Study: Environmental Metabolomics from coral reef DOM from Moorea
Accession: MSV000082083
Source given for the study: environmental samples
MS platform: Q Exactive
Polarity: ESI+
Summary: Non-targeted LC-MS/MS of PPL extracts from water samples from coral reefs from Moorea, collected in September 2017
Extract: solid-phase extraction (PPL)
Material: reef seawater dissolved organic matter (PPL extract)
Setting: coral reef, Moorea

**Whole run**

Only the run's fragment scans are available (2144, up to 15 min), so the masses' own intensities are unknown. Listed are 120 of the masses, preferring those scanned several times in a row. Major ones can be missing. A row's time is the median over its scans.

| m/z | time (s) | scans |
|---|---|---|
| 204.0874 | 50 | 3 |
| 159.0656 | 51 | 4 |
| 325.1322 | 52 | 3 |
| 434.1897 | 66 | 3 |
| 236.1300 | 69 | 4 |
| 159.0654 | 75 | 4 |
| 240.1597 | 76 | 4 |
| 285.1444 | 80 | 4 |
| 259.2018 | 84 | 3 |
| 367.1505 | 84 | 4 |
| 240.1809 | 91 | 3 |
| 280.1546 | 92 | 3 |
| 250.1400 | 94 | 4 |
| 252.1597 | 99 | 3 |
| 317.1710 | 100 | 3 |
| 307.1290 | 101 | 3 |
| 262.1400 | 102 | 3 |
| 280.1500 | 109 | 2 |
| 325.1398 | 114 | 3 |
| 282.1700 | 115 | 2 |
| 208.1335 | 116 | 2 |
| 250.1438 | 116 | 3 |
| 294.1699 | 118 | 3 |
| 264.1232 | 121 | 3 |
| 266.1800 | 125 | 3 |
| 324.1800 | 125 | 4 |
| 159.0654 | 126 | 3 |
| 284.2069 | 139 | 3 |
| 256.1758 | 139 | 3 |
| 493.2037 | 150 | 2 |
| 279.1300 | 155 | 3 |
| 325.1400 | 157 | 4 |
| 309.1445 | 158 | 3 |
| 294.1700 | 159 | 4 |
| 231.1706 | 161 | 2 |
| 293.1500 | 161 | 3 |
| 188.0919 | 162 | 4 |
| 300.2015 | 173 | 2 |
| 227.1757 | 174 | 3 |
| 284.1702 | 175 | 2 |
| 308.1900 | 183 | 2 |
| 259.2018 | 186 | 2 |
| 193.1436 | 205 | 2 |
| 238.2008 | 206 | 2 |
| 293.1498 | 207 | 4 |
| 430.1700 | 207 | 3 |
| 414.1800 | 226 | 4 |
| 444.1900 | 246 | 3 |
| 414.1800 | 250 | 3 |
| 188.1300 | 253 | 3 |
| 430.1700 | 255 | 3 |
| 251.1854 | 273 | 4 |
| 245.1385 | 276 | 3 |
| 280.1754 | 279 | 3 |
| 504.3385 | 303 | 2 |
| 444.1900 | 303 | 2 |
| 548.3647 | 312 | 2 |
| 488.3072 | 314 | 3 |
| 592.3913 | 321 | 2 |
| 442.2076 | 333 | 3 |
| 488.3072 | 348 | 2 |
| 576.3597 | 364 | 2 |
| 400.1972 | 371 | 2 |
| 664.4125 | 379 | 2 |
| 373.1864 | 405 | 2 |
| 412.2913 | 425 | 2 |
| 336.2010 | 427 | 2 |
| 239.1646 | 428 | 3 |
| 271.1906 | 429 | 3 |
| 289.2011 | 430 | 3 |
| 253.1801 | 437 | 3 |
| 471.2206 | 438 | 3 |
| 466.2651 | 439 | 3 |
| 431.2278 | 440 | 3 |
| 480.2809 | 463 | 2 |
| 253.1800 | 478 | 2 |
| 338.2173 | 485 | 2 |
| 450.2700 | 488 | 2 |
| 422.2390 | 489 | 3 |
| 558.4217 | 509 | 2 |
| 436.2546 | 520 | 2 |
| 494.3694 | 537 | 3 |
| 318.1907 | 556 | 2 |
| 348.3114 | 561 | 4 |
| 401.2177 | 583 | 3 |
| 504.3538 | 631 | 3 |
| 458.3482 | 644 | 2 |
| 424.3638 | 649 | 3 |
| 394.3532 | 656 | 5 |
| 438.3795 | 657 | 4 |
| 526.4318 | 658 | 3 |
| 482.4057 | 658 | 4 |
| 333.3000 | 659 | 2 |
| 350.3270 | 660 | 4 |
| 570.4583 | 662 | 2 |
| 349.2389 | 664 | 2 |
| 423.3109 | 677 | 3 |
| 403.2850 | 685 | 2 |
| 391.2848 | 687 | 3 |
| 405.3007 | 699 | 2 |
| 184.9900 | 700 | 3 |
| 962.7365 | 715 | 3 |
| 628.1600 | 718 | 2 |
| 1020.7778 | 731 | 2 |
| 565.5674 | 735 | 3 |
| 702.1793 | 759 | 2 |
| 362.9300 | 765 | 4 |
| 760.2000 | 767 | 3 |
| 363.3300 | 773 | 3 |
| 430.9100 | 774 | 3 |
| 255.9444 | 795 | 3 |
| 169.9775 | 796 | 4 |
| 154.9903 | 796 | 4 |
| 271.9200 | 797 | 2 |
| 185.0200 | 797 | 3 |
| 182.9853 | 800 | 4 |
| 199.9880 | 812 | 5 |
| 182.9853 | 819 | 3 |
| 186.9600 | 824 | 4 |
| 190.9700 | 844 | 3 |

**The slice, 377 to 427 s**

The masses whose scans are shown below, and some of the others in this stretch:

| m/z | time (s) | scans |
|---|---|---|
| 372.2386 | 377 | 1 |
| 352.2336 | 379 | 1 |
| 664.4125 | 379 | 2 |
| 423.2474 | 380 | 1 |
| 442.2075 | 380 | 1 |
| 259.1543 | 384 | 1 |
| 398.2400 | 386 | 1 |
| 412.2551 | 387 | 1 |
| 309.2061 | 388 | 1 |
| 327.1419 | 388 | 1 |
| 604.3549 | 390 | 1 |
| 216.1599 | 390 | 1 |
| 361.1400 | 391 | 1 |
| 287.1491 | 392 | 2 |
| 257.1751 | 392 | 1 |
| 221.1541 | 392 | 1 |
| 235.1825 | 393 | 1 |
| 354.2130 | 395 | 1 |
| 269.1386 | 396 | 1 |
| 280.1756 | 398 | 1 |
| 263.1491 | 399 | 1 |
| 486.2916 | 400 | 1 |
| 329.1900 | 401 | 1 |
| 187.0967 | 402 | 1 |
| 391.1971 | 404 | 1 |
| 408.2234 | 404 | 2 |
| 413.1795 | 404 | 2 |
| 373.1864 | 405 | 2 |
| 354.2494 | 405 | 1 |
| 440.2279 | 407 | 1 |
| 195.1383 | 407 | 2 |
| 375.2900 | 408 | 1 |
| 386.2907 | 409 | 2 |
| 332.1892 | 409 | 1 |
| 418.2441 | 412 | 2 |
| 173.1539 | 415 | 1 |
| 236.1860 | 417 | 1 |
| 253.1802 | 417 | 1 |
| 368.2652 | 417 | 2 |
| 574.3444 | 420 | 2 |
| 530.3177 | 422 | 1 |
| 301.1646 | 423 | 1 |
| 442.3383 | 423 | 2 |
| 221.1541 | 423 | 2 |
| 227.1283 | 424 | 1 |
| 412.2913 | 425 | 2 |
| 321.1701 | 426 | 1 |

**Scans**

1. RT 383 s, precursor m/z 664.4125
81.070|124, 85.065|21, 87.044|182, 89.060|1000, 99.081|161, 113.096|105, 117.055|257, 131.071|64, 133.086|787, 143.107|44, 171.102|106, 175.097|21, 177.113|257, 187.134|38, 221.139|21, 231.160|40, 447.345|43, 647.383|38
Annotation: C29H62NO15+; most likely C29H58O15 as [M+NH4]+. No structure assigned. Confidence 0.90.
Annotated peaks:
177.113: C8H17O4+
171.102: C9H15O3+
143.107: C8H15O2+
133.086: C6H13O3+
131.071: C6H11O3+
117.055: C5H9O3+
113.096: C7H13O+
99.081: C6H11O+
89.060: C4H9O2+
87.044: C4H7O2+
81.070: C6H9+

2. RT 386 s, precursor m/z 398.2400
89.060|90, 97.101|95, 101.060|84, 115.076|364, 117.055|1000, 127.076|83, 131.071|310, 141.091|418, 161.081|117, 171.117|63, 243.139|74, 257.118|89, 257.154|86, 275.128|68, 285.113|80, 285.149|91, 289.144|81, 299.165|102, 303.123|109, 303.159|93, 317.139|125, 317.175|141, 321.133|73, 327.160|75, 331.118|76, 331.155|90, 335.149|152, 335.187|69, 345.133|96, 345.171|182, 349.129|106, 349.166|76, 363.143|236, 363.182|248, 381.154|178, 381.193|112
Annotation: C17H36NO9+; most likely C17H32O9 as [M+NH4]+. No structure assigned. Confidence 0.95. Likely class: Carboxylic acids and derivatives.
Annotated peaks:
171.117: C13H15+
161.081: C7H13O4+
141.091: C8H13O2+
131.071: C6H11O3+
127.076: C7H11O2+
117.055: C5H9O3+
115.076: C6H11O2+
101.060: C5H9O2+
97.101: C7H13+
89.060: C4H9O2+

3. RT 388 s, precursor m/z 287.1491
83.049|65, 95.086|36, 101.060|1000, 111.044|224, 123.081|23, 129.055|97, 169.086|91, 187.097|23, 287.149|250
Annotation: C14H23O6+; most likely C14H22O6 as [M+H]+. No structure assigned. Confidence 0.71.
Annotated peaks:
287.149: C14H23O6+ (precursor)
169.086: C9H13O3+
129.055: C6H9O3+
111.044: C6H7O2+
101.060: C5H9O2+
83.049: C5H7O+

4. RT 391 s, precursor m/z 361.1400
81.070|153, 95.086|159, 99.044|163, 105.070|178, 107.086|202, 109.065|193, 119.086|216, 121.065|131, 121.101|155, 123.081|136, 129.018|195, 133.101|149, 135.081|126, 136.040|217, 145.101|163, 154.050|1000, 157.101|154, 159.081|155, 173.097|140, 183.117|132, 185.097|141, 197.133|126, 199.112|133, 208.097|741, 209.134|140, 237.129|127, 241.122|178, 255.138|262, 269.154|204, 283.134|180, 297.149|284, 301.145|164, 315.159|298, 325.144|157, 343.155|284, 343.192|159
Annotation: Low-mass fragments fit 157.101 C12H13+, 154.050 C7H8NO3+, 145.101 C11H13+, 135.081 C9H11O+, 133.101 C10H13+, 129.018 C5H5O4+, 123.081 C8H11O+, 121.101 C9H13+, 121.065 C8H9O+, 119.086 C9H11+, 109.065 C7H9O+, 107.086 C8H11+, 105.070 C8H9+, 99.044 C5H7O2+, 95.086 C7H11+, 81.070 C6H9+. Tentative formulas, best first: C18H21N2O6+, score 0.35.

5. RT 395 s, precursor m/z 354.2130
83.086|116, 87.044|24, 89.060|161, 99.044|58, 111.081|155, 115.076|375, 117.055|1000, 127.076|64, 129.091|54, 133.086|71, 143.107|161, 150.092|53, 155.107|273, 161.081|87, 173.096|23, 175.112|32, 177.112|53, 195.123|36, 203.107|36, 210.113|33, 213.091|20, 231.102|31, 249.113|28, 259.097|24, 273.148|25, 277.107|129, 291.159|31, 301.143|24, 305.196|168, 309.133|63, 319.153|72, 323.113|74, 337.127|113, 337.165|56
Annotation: C15H32NO8+; most likely C15H28O8 as [M+NH4]+. No structure assigned. Confidence 0.90.
Annotated peaks:
177.112: C8H17O4+
161.081: C7H13O4+
155.107: C9H15O2+
150.092: C9H12NO+
143.107: C8H15O2+
133.086: C6H13O3+
129.091: C7H13O2+
127.076: C7H11O2+
117.055: C5H9O3+
115.076: C6H11O2+
111.081: C7H11O+
99.044: C5H7O2+
89.060: C4H9O2+
83.086: C6H11+

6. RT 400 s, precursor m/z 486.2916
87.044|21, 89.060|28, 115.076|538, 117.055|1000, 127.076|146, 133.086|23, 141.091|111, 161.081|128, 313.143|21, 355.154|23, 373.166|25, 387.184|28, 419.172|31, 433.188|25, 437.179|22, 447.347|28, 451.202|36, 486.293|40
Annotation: C21H44NO11+; most likely C21H40O11 as [M+NH4]+. No structure assigned. Confidence 0.94.
Annotated peaks:
486.293: C21H44NO11+ (precursor)
161.081: C7H13O4+
141.091: C8H13O2+
127.076: C7H11O2+
117.055: C5H9O3+
115.076: C6H11O2+

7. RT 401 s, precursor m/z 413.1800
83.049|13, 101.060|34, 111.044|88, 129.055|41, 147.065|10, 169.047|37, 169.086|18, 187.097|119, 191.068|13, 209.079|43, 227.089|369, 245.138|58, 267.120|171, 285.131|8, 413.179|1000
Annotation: C18H30NaO9+; most likely C18H30O9 as [M+Na]+. No structure assigned. Confidence 0.98.
Annotated peaks:
413.179: C18H30NaO9+ (precursor)
267.120: C12H20NaO5+
245.138: C12H21O5+
227.089: C9H16NaO5+
209.079: C9H14NaO4+
187.097: C9H15O4+
169.086: C9H13O3+
169.047: C6H10NaO4+
129.055: C6H9O3+
111.044: C6H7O2+
101.060: C5H9O2+

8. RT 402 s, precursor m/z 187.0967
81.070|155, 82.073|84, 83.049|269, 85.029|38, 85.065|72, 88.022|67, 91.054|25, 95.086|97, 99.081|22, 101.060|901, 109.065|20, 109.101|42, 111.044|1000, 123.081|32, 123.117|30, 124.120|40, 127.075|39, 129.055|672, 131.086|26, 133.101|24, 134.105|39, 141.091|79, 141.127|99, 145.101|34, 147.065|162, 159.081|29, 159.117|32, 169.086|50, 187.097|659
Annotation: Composition C9H15O4+; not identified further. Possibly formed in the source. Confidence 0.99.
Annotated peaks:
187.097: C9H15O4+ (precursor)
169.086: C9H13O3+
147.065: C6H11O4+
141.091: C8H13O2+
129.055: C6H9O3+
111.044: C6H7O2+
109.101: C8H13+
101.060: C5H9O2+
95.086: C7H11+
85.065: C5H9O+
83.049: C5H7O+
81.070: C6H9+

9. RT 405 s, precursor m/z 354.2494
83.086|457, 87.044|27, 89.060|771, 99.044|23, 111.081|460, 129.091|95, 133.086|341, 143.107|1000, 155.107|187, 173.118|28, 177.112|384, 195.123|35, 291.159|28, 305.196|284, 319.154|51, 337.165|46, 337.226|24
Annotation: C16H36NO7+; most likely C16H32O7 as [M+NH4]+. No structure assigned. Confidence 0.94.
Annotated peaks:
305.196: C15H29O6+
177.112: C8H17O4+
155.107: C9H15O2+
143.107: C8H15O2+
133.086: C6H13O3+
129.091: C7H13O2+
111.081: C7H11O+
89.060: C4H9O2+
83.086: C6H11+

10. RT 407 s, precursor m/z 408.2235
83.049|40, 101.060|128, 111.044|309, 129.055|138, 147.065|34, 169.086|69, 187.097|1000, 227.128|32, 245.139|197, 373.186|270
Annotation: Comes out with scan 7, and the two masses fit one molecule, C18H30O9, as [M+Na]+ there and [M+NH4]+ here. The ion is then C18H34NO9+.
Annotated peaks:
373.186: C18H29O8+
245.139: C12H21O5+
187.097: C9H15O4+
169.086: C9H13O3+
129.055: C6H9O3+
111.044: C6H7O2+
101.060: C5H9O2+
83.049: C5H7O+
Structure candidates for C18H30O9 [M+NH4]+, most likely first:
CC(COC(=O)CCCCC(=O)O)OCC(C)OC(=O)CCCCC(=O)O: 0.19
CC(COCC(C)OC(=O)CCCCC(=O)O)OC(=O)CCCCC(=O)O (in silico): 0.08
something else: 0.73

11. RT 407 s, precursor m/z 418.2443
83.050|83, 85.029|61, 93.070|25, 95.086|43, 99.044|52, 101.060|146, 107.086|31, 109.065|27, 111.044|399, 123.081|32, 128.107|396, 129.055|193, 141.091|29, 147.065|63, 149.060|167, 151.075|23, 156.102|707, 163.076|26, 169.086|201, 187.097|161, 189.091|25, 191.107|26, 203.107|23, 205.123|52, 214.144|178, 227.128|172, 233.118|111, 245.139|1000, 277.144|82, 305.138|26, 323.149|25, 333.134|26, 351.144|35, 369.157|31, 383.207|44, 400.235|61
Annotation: C20H36NO8+; most likely C20H35NO8 as [M+H]+. No structure assigned. Confidence 0.90.
Annotated peaks:
383.207: C20H31O7+
245.139: C12H21O5+
227.128: C12H19O4+
214.144: C11H20NO3+
205.123: C13H17O2+
187.097: C9H15O4+
169.086: C9H13O3+
156.102: C8H14NO2+
149.060: C9H9O2+
147.065: C6H11O4+
129.055: C6H9O3+
128.107: C7H14NO+
111.044: C6H7O2+
101.060: C5H9O2+
99.044: C5H7O2+
95.086: C7H11+
85.029: C4H5O2+
83.050: C5H7O+

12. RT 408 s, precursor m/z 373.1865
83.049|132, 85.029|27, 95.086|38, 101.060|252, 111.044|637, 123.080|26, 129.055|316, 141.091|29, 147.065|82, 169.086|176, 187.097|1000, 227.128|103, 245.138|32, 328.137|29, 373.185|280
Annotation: Appears at about the same time as scan 7, and together they fit one molecule, C18H30O9, as [M+Na]+ there and [M+H-H2O]+ here. That would make the ion C18H29O8+.
Annotated peaks:
373.185: C18H29O8+ (precursor)
227.128: C12H19O4+
187.097: C9H15O4+
169.086: C9H13O3+
147.065: C6H11O4+
129.055: C6H9O3+
111.044: C6H7O2+
101.060: C5H9O2+
83.049: C5H7O+

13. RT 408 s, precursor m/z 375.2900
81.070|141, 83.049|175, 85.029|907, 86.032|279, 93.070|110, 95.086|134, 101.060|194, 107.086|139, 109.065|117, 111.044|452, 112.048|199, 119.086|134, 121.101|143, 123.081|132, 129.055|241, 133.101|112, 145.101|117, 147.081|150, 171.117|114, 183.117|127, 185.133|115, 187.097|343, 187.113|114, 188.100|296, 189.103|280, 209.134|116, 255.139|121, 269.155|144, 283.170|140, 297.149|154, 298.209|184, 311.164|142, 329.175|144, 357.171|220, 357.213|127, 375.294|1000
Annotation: Low-mass fragments fit 171.117 C13H15+, 145.101 C11H13+, 133.101 C10H13+, 129.055 C6H9O3+, 123.081 C8H11O+, 121.101 C9H13+, 119.086 C9H11+, 111.044 C6H7O2+, 109.065 C7H9O+, 107.086 C8H11+, 101.060 C5H9O2+, 95.086 C7H11+, 93.070 C7H9+, 85.029 C4H5O2+, 83.049 C5H7O+, 81.070 C6H9+.

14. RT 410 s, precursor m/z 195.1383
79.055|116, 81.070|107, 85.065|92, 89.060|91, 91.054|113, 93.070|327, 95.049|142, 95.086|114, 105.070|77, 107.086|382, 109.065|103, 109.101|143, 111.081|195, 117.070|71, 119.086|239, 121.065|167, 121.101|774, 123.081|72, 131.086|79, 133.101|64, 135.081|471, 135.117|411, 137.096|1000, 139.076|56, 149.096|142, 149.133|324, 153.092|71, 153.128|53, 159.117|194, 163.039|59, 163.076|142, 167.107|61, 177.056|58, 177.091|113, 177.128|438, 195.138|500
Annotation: Composition C12H19O2+; not identified further. Confidence 1.00.
Annotated peaks:
195.138: C12H19O2+ (precursor)
177.128: C12H17O+
167.107: C10H15O2+
159.117: C12H15+
153.128: C10H17O+
153.092: C9H13O2+
149.133: C11H17+
149.096: C10H13O+
139.076: C8H11O2+
137.096: C9H13O+
135.117: C10H15+
135.081: C9H11O+
133.101: C10H13+
131.086: C10H11+
123.081: C8H11O+
121.101: C9H13+
121.065: C8H9O+
119.086: C9H11+
117.070: C9H9+
111.081: C7H11O+
109.101: C8H13+
109.065: C7H9O+
107.086: C8H11+
105.070: C8H9+
95.086: C7H11+
95.049: C6H7O+
93.070: C7H9+
91.054: C7H7+
85.065: C5H9O+
81.070: C6H9+
79.055: C6H7+

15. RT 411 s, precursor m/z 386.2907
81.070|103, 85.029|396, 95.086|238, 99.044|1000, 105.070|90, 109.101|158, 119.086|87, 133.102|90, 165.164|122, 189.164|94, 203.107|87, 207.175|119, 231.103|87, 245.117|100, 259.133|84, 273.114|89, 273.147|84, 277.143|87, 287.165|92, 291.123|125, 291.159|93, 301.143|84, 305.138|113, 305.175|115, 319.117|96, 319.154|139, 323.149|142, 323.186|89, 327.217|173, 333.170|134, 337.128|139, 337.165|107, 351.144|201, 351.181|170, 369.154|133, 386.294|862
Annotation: Mass differences fit C3H9N to 327.217. Low-mass fragments fit 165.164 C12H21+, 133.102 C10H13+, 119.086 C9H11+, 109.101 C8H13+, 105.070 C8H9+, 99.044 C5H7O2+, 95.086 C7H11+, 85.029 C4H5O2+, 81.070 C6H9+. Tentative formulas, best first: C21H40NO5+, score 0.22.

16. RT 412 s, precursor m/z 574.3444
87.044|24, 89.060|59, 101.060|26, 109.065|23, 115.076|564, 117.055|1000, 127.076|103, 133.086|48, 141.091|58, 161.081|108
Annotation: C25H52NO13+; most likely C25H48O13 as [M+NH4]+. No structure assigned. Confidence 0.97.
Annotated peaks:
161.081: C7H13O4+
141.091: C8H13O2+
133.086: C6H13O3+
127.076: C7H11O2+
117.055: C5H9O3+
115.076: C6H11O2+
89.060: C4H9O2+
Structure candidates, most likely first:
C=COCCOCCOCCOCCOCCOCCOCCOCCOCCOCCOCC(=O)OC as [M+NH4]+: 0.42
CCCC(=O)OCCOCCOCCOCCOCCOCCOCCOCCOCCOCC(=O)OC as [M+NH4]+: 0.08
C=COCCOCCOCCOCCOCCOCCOCCOCCOCCOCCOCCC(=O)O as [M+NH4]+: 0.08
COC(=O)COCCOCCOCCOCCOCCOCCOCCOCCOCC(=O)OC(C)(C)C as [M+NH4]+: 0.04
COC(=O)COCCOCCOCCOCCOCCOCCOCCOCCOCCOCCOCCN as [M+H]+: 0.04
something else: 0.34

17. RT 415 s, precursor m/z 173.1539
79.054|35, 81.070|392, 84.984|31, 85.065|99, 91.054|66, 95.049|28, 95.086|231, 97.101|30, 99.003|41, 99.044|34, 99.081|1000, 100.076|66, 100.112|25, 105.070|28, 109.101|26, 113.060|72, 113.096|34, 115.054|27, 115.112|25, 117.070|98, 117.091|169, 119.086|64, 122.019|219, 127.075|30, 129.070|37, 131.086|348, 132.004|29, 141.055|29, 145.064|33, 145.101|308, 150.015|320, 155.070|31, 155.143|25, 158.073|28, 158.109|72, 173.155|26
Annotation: C10H21O2+; most likely C10H20O2 as [M+H]+. No structure assigned. Confidence 0.97.
Annotated peaks:
173.155: C10H21O2+ (precursor)
117.091: C6H13O2+
99.081: C6H11O+
95.086: C7H11+
85.065: C5H9O+
81.070: C6H9+

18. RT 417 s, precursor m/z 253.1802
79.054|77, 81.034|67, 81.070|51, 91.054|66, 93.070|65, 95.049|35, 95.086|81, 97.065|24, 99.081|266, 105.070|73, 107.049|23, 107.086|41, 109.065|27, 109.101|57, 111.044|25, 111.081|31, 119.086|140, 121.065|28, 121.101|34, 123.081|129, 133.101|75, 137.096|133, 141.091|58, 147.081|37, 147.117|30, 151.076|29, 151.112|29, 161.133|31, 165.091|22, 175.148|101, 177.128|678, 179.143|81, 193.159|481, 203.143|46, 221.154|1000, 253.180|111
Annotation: Composition C15H25O3+; not identified further. Confidence 1.00.
Annotated peaks:
253.180: C15H25O3+ (precursor)
221.154: C14H21O2+
203.143: C14H19O+
193.159: C13H21O+
179.143: C12H19O+
177.128: C12H17O+
175.148: C13H19+
141.091: C8H13O2+
137.096: C9H13O+
133.101: C10H13+
123.081: C8H11O+
119.086: C9H11+
109.101: C8H13+
107.086: C8H11+
105.070: C8H9+
99.081: C6H11O+
95.086: C7H11+
93.070: C7H9+
91.054: C7H7+
81.070: C6H9+
81.034: C5H5O+
79.054: C6H7+

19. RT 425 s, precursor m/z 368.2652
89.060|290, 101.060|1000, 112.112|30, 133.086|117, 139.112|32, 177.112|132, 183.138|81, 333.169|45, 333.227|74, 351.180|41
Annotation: C17H38NO7+; most likely C17H34O7 as [M+NH4]+. No structure assigned. Confidence 0.96.
Annotated peaks:
333.227: C17H33O6+
183.138: C11H19O2+
177.112: C8H17O4+
133.086: C6H13O3+
101.060: C5H9O2+
89.060: C4H9O2+

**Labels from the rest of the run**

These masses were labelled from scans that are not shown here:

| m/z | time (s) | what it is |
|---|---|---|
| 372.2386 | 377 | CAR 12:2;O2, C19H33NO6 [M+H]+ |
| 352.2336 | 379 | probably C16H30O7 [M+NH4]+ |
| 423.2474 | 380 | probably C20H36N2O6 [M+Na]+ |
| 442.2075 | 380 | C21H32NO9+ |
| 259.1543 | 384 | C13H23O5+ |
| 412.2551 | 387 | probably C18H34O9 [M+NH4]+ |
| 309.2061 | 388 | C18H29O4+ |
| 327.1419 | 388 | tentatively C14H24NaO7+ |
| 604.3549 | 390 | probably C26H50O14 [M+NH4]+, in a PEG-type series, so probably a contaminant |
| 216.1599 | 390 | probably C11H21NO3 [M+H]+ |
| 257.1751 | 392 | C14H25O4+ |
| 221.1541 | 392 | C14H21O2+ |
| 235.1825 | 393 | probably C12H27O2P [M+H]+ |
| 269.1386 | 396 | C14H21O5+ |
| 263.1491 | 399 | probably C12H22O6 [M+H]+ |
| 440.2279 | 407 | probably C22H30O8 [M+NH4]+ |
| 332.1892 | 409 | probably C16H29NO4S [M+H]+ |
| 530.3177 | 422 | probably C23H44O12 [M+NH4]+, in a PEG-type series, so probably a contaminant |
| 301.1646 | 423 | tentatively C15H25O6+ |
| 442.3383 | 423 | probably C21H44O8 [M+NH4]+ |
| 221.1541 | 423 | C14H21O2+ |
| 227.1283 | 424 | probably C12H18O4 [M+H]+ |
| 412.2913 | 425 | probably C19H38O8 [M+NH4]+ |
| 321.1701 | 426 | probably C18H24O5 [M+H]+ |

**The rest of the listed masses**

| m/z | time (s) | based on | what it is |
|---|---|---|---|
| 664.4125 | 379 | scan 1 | probably C29H58O15 [M+NH4]+, in a PEG-type series, so probably a contaminant |
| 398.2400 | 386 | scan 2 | probably C17H32O9 [M+NH4]+, in a PEG-type series, so probably a contaminant |
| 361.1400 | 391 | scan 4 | unknown |
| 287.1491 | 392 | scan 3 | probably C14H22O6 [M+H]+ |
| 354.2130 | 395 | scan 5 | probably C15H28O8 [M+NH4]+, in a PEG-type series, so probably a contaminant |
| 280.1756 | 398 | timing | probably [M+NH4]+ of the molecule that gives 263.1491 (C12H22O6) |
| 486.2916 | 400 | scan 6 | probably C21H40O11 [M+NH4]+, in a PEG-type series, so probably a contaminant |
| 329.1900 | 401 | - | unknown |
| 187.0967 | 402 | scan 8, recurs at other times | C9H15O4+ (perhaps background, or a peak's tail) |
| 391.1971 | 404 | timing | probably [M+H]+ of the molecule that gives 408.2234 (C18H30O9) |
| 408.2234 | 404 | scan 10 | probably C18H30O9 [M+NH4]+ |
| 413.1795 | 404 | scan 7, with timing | probably [M+Na]+ of the molecule that gives 408.2234 (C18H30O9) |
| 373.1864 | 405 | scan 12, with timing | probably [M+H-H2O]+ of the molecule that gives 408.2234 (C18H30O9) |
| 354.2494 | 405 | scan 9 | probably C16H32O7 [M+NH4]+ |
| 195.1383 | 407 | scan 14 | C12H19O2+ |
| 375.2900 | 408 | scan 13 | unknown |
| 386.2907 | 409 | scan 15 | unknown |
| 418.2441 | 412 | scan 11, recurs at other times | probably C20H35NO8 [M+H]+ (perhaps background, or a peak's tail) |
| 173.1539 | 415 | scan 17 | probably C10H20O2 [M+H]+ |
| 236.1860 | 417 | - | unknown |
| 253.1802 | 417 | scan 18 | C15H25O3+ |
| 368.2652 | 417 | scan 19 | probably C17H34O7 [M+NH4]+ |
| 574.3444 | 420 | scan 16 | probably C25H48O13 [M+NH4]+, in a PEG-type series, so probably a contaminant |

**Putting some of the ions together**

- At 399 s, 2 masses probably come from one molecule, C12H22O6: 263.1491 [M+H]+ and 280.1756 [M+NH4]+.
- At 404 s, 4 masses probably come from one molecule, C18H30O9: 408.2234 [M+NH4]+, 391.1971 [M+H]+, 413.1795 [M+Na]+ and 373.1864 [M+H-H2O]+.